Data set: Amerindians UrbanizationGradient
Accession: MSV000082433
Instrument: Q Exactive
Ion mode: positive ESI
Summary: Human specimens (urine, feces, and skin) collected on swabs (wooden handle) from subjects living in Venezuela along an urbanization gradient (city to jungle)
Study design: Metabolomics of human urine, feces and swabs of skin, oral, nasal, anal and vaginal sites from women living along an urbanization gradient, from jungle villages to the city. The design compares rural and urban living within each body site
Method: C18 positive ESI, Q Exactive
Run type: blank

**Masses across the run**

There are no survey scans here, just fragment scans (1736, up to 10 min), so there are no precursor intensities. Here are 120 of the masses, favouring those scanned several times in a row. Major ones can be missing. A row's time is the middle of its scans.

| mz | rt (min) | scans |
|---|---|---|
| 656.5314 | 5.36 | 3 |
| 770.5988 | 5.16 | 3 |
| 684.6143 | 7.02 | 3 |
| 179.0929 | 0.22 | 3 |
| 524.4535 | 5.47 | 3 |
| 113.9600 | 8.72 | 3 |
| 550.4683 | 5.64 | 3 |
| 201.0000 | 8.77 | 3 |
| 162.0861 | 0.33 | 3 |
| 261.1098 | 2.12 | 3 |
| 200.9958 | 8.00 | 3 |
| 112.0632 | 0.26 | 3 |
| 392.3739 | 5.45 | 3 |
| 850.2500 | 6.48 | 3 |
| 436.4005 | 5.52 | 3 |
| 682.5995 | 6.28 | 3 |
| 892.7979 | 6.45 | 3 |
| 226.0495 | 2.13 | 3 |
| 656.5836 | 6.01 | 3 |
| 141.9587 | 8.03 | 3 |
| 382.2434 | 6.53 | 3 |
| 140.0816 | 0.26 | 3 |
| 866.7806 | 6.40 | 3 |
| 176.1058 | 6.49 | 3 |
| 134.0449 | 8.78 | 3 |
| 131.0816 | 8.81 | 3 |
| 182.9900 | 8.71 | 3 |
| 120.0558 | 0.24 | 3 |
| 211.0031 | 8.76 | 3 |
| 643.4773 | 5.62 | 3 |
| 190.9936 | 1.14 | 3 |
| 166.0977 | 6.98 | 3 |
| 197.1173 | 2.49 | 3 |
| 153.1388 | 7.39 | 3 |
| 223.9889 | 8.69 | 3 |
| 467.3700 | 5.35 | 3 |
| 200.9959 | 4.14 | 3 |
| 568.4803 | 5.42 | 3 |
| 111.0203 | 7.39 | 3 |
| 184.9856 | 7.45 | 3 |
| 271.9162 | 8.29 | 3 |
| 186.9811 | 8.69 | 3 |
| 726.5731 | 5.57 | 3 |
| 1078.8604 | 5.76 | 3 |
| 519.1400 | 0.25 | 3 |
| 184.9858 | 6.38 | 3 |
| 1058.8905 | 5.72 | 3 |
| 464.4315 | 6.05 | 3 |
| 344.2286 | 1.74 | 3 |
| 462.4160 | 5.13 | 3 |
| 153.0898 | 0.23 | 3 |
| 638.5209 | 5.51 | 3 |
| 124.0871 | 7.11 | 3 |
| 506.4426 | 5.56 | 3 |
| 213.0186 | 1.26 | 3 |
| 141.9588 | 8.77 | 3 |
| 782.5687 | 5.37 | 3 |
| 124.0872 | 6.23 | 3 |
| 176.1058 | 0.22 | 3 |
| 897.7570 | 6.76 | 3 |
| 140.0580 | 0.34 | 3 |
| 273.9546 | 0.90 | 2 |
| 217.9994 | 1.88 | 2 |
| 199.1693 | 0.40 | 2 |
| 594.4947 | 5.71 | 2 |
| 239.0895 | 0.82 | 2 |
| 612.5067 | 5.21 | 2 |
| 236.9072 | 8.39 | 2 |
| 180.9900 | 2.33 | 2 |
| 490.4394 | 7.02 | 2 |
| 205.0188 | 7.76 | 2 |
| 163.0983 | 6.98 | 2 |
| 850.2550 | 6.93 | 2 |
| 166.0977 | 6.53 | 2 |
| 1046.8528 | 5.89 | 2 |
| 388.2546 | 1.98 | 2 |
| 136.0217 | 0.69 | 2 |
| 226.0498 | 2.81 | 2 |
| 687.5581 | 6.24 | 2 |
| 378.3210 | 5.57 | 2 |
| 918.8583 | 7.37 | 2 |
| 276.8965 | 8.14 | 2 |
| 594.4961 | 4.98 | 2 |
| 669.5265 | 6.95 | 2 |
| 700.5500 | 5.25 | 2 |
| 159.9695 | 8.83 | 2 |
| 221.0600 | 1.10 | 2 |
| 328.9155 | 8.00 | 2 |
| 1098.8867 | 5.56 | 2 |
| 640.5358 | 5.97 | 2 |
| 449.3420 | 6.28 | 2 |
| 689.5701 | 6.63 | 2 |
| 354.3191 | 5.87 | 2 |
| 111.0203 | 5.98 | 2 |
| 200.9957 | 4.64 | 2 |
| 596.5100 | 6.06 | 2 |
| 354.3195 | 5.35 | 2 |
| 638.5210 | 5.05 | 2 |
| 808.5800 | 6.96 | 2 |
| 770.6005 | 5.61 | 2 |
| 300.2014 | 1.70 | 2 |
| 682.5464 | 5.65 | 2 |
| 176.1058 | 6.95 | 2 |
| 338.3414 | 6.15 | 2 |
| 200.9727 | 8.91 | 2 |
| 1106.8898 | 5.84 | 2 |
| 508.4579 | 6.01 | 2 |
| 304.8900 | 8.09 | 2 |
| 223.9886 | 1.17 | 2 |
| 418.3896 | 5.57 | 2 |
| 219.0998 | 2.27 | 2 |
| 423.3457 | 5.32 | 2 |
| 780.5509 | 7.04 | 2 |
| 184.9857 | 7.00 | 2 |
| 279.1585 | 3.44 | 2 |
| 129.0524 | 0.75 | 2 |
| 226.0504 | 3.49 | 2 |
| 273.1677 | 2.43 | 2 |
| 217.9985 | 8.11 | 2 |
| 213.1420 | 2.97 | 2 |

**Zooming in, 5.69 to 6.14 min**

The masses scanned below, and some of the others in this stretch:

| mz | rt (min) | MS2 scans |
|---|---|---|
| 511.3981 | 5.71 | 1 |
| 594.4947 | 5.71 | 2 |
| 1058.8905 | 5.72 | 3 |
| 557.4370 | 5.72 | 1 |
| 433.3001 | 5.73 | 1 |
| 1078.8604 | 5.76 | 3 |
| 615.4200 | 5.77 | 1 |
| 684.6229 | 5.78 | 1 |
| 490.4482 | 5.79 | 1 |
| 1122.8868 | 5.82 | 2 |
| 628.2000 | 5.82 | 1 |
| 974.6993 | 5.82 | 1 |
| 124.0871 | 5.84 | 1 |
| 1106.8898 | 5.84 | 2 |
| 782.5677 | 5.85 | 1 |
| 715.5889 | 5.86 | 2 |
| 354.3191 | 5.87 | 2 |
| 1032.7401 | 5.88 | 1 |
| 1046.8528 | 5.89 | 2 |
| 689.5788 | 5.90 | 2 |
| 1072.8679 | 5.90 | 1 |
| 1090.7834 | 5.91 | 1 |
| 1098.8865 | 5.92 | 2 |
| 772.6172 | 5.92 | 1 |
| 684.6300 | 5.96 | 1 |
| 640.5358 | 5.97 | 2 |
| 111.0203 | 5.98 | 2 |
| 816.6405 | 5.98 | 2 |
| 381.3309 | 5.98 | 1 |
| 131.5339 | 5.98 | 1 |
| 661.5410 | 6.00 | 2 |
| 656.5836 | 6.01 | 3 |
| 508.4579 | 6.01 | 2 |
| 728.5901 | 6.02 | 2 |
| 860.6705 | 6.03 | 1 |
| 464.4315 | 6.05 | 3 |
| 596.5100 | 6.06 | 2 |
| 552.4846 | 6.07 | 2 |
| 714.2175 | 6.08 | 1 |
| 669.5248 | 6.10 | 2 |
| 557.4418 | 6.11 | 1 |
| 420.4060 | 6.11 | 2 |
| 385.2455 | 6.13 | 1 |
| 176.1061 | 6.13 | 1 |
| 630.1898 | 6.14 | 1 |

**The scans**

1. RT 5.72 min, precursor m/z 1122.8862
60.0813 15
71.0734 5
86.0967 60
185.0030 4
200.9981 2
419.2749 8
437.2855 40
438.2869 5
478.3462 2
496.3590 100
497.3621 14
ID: C58H124NO18+; most likely C29H60O9 as [2M+NH4]+. No structure assigned. This ion alone may not settle the call.
Peak assignments:
  496.3590 = C35H46NO+
  437.2855 = C32H37O+
  419.2749 = C32H35+
  86.0967 = C5H12N+
  60.0813 = C3H10N+

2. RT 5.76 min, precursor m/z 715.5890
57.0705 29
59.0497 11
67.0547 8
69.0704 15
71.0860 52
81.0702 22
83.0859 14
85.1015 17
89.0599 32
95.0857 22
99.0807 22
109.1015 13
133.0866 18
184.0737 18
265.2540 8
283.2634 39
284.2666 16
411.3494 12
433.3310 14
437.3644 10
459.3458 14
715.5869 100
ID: Low-mass fragments fit 109.1015 C8H13+, 95.0857 C7H11+, 89.0599 C4H9O2+, 85.1015 C6H13+, 83.0859 C6H11+, 81.0702 C6H9+, 71.0860 C5H11+, 69.0704 C5H9+, 67.0547 C5H7+, 59.0497 C3H7O+, 57.0705 C4H9+. Possible markers: 89.0599 (polyethylene glycol unit).

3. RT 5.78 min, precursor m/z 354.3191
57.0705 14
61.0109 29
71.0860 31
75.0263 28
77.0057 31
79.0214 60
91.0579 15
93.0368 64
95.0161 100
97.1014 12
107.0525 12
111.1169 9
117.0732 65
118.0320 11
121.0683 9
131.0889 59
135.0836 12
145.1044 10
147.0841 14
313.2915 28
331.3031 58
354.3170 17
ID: Low-mass fragments fit 111.1169 C8H15+, 97.1014 C7H13+, 71.0860 C5H11+, 57.0705 C4H9+.

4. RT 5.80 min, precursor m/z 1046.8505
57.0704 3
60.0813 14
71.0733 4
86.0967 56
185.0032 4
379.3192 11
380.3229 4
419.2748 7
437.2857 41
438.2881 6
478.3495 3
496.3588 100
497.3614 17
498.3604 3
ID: Low-mass fragments fit 86.0967 C5H12N+, 60.0813 C3H10N+. Possible markers: 86.0967 (leucine or isoleucine immonium).

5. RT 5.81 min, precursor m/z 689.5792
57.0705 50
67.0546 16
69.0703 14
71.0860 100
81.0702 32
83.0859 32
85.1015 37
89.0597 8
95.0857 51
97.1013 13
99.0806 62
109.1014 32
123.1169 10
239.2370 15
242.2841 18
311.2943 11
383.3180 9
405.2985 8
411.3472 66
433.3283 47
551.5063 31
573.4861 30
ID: Low-mass fragments fit 109.1014 C8H13+, 97.1013 C7H13+, 95.0857 C7H11+, 89.0597 C4H9O2+, 85.1015 C6H13+, 83.0859 C6H11+, 81.0702 C6H9+, 71.0860 C5H11+, 69.0703 C5H9+, 67.0546 C5H7+, 57.0705 C4H9+.

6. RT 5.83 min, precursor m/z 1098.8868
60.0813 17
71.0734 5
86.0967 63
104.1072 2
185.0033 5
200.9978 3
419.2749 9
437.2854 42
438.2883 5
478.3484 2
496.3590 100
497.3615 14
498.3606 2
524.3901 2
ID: Low-mass fragments fit 86.0967 C5H12N+, 60.0813 C3H10N+.

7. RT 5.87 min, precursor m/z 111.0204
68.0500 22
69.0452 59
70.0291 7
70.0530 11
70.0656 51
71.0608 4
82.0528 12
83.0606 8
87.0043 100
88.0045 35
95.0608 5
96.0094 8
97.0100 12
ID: Low-mass fragments fit 96.0094 C4H2NO2+.

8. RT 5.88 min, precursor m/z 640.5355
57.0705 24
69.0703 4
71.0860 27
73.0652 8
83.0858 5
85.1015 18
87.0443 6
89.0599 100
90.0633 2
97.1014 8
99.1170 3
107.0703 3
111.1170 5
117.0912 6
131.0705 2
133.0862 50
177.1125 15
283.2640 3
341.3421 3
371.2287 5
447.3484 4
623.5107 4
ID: [M+NH4]+ of C34H70O9; a weak lead is CCCCCCCCCCCCCCCCCCOCCOCCOCCOCCOCCOCCOCCOCCO or something close to it.
Peak assignments:
  371.2287 = C16H35O9+
  117.0912 = C6H13O2+
  111.1170 = C8H15+
  97.1014 = C7H13+
  87.0443 = C4H7O2+
  85.1015 = C6H13+
  83.0858 = C6H11+
  73.0652 = C4H9O+
  71.0860 = C5H11+
  69.0703 = C5H9+
  57.0705 = C4H9+

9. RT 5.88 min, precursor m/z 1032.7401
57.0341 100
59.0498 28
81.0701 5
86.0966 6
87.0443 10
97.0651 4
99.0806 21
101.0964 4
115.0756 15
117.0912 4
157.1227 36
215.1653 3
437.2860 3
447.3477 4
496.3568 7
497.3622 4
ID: Low-mass fragments fit 87.0443 C4H7O2+, 86.0966 C5H12N+, 81.0701 C6H9+, 59.0498 C3H7O+, 57.0341 C3H5O+.

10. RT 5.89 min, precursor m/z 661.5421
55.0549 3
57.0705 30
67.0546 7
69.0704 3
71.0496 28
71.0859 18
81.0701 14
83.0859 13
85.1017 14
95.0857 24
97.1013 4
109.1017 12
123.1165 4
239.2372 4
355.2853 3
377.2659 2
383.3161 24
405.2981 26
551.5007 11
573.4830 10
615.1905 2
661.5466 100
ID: Low-mass fragments fit 109.1017 C8H13+, 97.1013 C7H13+, 95.0857 C7H11+, 85.1017 C6H13+, 83.0859 C6H11+, 81.0701 C6H9+, 71.0859 C5H11+, 69.0704 C5H9+, 67.0546 C5H7+, 57.0705 C4H9+, 55.0549 C4H7+. Candidate ion formulas, none certain: C41H73O6+ 0.49.

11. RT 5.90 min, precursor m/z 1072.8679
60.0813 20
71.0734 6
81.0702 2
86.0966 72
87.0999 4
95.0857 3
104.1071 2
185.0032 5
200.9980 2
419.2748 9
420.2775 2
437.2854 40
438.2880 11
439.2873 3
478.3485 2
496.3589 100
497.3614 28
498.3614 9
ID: Low-mass fragments fit 86.0966 C5H12N+, 60.0813 C3H10N+.

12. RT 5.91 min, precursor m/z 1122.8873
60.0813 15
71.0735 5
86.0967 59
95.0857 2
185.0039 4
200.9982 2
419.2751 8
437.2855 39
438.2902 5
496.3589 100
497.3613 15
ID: Low-mass fragments fit 86.0967 C5H12N+, 60.0813 C3H10N+.

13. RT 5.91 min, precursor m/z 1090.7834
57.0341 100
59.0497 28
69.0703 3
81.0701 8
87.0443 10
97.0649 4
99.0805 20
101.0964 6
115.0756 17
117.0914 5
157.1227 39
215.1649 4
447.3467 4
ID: Low-mass fragments fit 87.0443 C4H7O2+, 81.0701 C6H9+, 59.0497 C3H7O+, 57.0341 C3H5O+.

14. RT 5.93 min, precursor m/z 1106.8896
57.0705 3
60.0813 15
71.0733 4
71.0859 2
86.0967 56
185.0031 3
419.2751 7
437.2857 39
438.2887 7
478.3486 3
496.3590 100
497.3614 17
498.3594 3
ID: Low-mass fragments fit 86.0967 C5H12N+, 60.0813 C3H10N+.

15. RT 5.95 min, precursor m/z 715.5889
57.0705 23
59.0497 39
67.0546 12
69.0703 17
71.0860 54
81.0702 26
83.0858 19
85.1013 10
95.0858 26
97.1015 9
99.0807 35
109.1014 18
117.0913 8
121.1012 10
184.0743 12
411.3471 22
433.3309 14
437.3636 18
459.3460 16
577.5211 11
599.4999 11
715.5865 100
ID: C43H80NaO6+; most likely C43H80O6 as [M+Na]+. No structure assigned.
Peak assignments:
  715.5865 = C43H80NaO6+ (precursor)
  599.4999 = C37H68NaO4+ loss of C6H12O2
  459.3460 = C27H48NaO4+
  121.1012 = C9H13+
  117.0913 = C6H13O2+
  109.1014 = C8H13+
  99.0807 = C6H11O+
  97.1015 = C7H13+
  95.0858 = C7H11+
  85.1013 = C6H13+
  83.0858 = C6H11+
  81.0702 = C6H9+
  71.0860 = C5H11+
  69.0703 = C5H9+
  67.0546 = C5H7+
  59.0497 = C3H7O+
  57.0705 = C4H9+

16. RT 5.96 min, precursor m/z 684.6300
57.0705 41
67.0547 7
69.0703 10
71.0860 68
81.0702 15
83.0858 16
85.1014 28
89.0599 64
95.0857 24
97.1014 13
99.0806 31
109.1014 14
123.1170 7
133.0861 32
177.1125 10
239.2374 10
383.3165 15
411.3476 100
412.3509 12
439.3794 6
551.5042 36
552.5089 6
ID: Low-mass fragments fit 109.1014 C8H13+, 97.1014 C7H13+, 95.0857 C7H11+, 89.0599 C4H9O2+, 85.1014 C6H13+, 83.0858 C6H11+, 81.0702 C6H9+, 71.0860 C5H11+, 69.0703 C5H9+, 67.0547 C5H7+, 57.0705 C4H9+. Possible markers: 89.0599 (polyethylene glycol unit).

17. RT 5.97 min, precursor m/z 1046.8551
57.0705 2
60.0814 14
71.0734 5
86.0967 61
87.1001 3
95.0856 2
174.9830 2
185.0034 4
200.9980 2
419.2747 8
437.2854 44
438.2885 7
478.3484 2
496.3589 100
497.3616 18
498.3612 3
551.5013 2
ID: C64H112N5O6+; most likely C32H54N2O3 as [2M+NH4]+. No structure assigned. Class: Indoles and derivatives. This ion alone may not settle the call.
Peak assignments:
  437.2854 = C32H37O+
  419.2747 = C32H35+
  86.0967 = C5H12N+
  60.0814 = C3H10N+

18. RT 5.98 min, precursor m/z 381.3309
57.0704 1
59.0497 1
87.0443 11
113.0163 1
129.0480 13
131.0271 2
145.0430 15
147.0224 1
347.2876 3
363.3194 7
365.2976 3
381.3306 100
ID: Losses from the precursor: H2O to 363.3194. Low-mass fragments fit 87.0443 C4H7O2+, 59.0497 C3H7O+.

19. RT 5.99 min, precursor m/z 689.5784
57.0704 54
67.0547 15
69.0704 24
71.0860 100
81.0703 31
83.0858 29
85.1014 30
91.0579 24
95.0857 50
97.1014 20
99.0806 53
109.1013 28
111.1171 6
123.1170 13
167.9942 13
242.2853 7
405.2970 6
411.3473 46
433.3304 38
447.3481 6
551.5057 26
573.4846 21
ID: Low-mass fragments fit 111.1171 C8H15+, 97.1014 C7H13+, 95.0857 C7H11+, 85.1014 C6H13+, 83.0858 C6H11+, 81.0703 C6H9+, 71.0860 C5H11+, 69.0704 C5H9+, 67.0547 C5H7+, 57.0704 C4H9+.

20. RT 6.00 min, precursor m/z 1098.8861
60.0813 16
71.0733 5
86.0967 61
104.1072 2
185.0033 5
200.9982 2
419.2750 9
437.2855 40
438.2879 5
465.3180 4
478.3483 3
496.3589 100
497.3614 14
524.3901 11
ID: Low-mass fragments fit 86.0967 C5H12N+, 60.0813 C3H10N+. Possible markers: 86.0967 (leucine or isoleucine immonium).

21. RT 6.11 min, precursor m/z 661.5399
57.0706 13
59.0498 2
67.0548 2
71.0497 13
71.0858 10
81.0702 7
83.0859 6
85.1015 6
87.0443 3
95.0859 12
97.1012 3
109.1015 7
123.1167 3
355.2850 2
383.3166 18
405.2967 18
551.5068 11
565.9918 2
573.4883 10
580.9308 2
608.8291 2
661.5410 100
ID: C39H74NaO6+; most likely C39H74O6 as [M+Na]+. No structure assigned. Class: Glycerolipids.
Peak assignments:
  661.5410 = C39H74NaO6+ (precursor)
  405.2967 = C23H42NaO4+
  123.1167 = C9H15+
  109.1015 = C8H13+
  97.1012 = C7H13+
  95.0859 = C7H11+
  87.0443 = C4H7O2+
  85.1015 = C6H13+
  83.0859 = C6H11+
  81.0702 = C6H9+
  71.0858 = C5H11+
  71.0497 = C4H7O+
  67.0548 = C5H7+
  59.0498 = C3H7O+
  57.0706 = C4H9+

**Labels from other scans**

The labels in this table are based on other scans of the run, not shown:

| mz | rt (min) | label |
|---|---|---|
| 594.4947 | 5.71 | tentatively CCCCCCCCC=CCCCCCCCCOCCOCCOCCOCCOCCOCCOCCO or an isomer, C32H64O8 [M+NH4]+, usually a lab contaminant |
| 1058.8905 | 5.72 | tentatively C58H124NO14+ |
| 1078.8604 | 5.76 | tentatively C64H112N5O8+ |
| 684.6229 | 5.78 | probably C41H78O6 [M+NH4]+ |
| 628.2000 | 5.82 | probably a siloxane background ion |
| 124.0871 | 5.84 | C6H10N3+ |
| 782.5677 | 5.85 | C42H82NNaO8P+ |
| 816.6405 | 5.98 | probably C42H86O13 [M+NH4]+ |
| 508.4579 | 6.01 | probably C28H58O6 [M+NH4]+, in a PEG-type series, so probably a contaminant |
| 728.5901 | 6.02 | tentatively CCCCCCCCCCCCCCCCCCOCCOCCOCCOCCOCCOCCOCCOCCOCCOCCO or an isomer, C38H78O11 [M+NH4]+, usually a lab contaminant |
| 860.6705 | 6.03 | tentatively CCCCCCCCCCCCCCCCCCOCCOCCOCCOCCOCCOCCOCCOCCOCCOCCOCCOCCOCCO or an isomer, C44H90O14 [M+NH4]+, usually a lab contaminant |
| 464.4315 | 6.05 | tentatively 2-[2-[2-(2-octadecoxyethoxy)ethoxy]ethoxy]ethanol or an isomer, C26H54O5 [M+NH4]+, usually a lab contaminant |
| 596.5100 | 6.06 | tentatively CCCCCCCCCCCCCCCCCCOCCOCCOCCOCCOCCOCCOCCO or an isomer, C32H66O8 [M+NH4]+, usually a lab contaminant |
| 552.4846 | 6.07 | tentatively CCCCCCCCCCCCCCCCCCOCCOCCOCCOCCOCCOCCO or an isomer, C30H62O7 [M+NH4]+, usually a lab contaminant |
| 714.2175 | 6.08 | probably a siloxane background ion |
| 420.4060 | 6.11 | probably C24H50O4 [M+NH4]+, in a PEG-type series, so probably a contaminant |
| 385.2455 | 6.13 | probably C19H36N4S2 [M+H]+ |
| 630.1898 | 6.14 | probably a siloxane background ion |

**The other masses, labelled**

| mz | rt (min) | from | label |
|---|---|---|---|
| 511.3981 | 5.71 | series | probably a PEG-type polymer or detergent, in a series with steps of C2H4O |
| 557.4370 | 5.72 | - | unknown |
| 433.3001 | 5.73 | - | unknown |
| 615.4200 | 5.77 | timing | probably [M+K]+ of the molecule that gives 594.4947 (tentatively CCCCCCCCC=CCCCCCCCCOCCOCCOCCOCCOCCOCCOCCO or an isomer), usually a lab contaminant |
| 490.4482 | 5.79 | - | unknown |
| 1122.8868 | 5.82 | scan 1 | probably C29H60O9 [2M+NH4]+ |
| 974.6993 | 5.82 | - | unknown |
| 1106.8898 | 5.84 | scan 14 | unknown |
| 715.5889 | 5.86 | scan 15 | probably C43H80O6 [M+Na]+ |
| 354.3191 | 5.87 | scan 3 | unknown |
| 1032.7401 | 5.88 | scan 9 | unknown |
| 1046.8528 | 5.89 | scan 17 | probably C32H54N2O3 [2M+NH4]+ |
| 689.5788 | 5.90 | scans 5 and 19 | unknown |
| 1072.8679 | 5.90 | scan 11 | unknown |
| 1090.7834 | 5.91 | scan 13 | unknown |
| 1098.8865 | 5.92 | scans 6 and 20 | unknown |
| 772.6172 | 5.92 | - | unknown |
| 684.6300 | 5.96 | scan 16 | unknown |
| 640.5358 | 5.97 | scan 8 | tentatively CCCCCCCCCCCCCCCCCCOCCOCCOCCOCCOCCOCCOCCOCCO or an isomer, C34H70O9 [M+NH4]+, usually a lab contaminant |
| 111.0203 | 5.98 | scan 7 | unknown |
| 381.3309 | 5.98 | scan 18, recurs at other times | unknown (perhaps background, or a peak's tail) |
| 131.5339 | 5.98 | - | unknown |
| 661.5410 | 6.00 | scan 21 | probably C39H74O6 [M+Na]+ |
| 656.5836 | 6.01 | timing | probably [M+NH4]+ of the molecule that gives 661.5410 (C39H74O6) |
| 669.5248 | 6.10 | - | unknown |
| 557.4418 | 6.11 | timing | probably [M+Na]+ of the molecule that gives 552.4846 (tentatively CCCCCCCCCCCCCCCCCCOCCOCCOCCOCCOCCOCCO or an isomer), usually a lab contaminant |
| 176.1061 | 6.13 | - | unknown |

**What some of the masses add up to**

- At 5.71 min, 2 masses probably come from one molecule, tentatively CCCCCCCCC=CCCCCCCCCOCCOCCOCCOCCOCCOCCOCCO or an isomer (C32H64O8), usually a lab contaminant: 594.4947 [M+NH4]+ and 615.4200 [M+K]+.
- At 6.00 min, 2 masses probably come from one molecule, C39H74O6: 661.5410 [M+Na]+ and 656.5836 [M+NH4]+.
- At 6.07 min, 2 masses probably come from one molecule, tentatively CCCCCCCCCCCCCCCCCCOCCOCCOCCOCCOCCOCCO or an isomer (C30H62O7), usually a lab contaminant: 552.4846 [M+NH4]+ and 557.4418 [M+Na]+.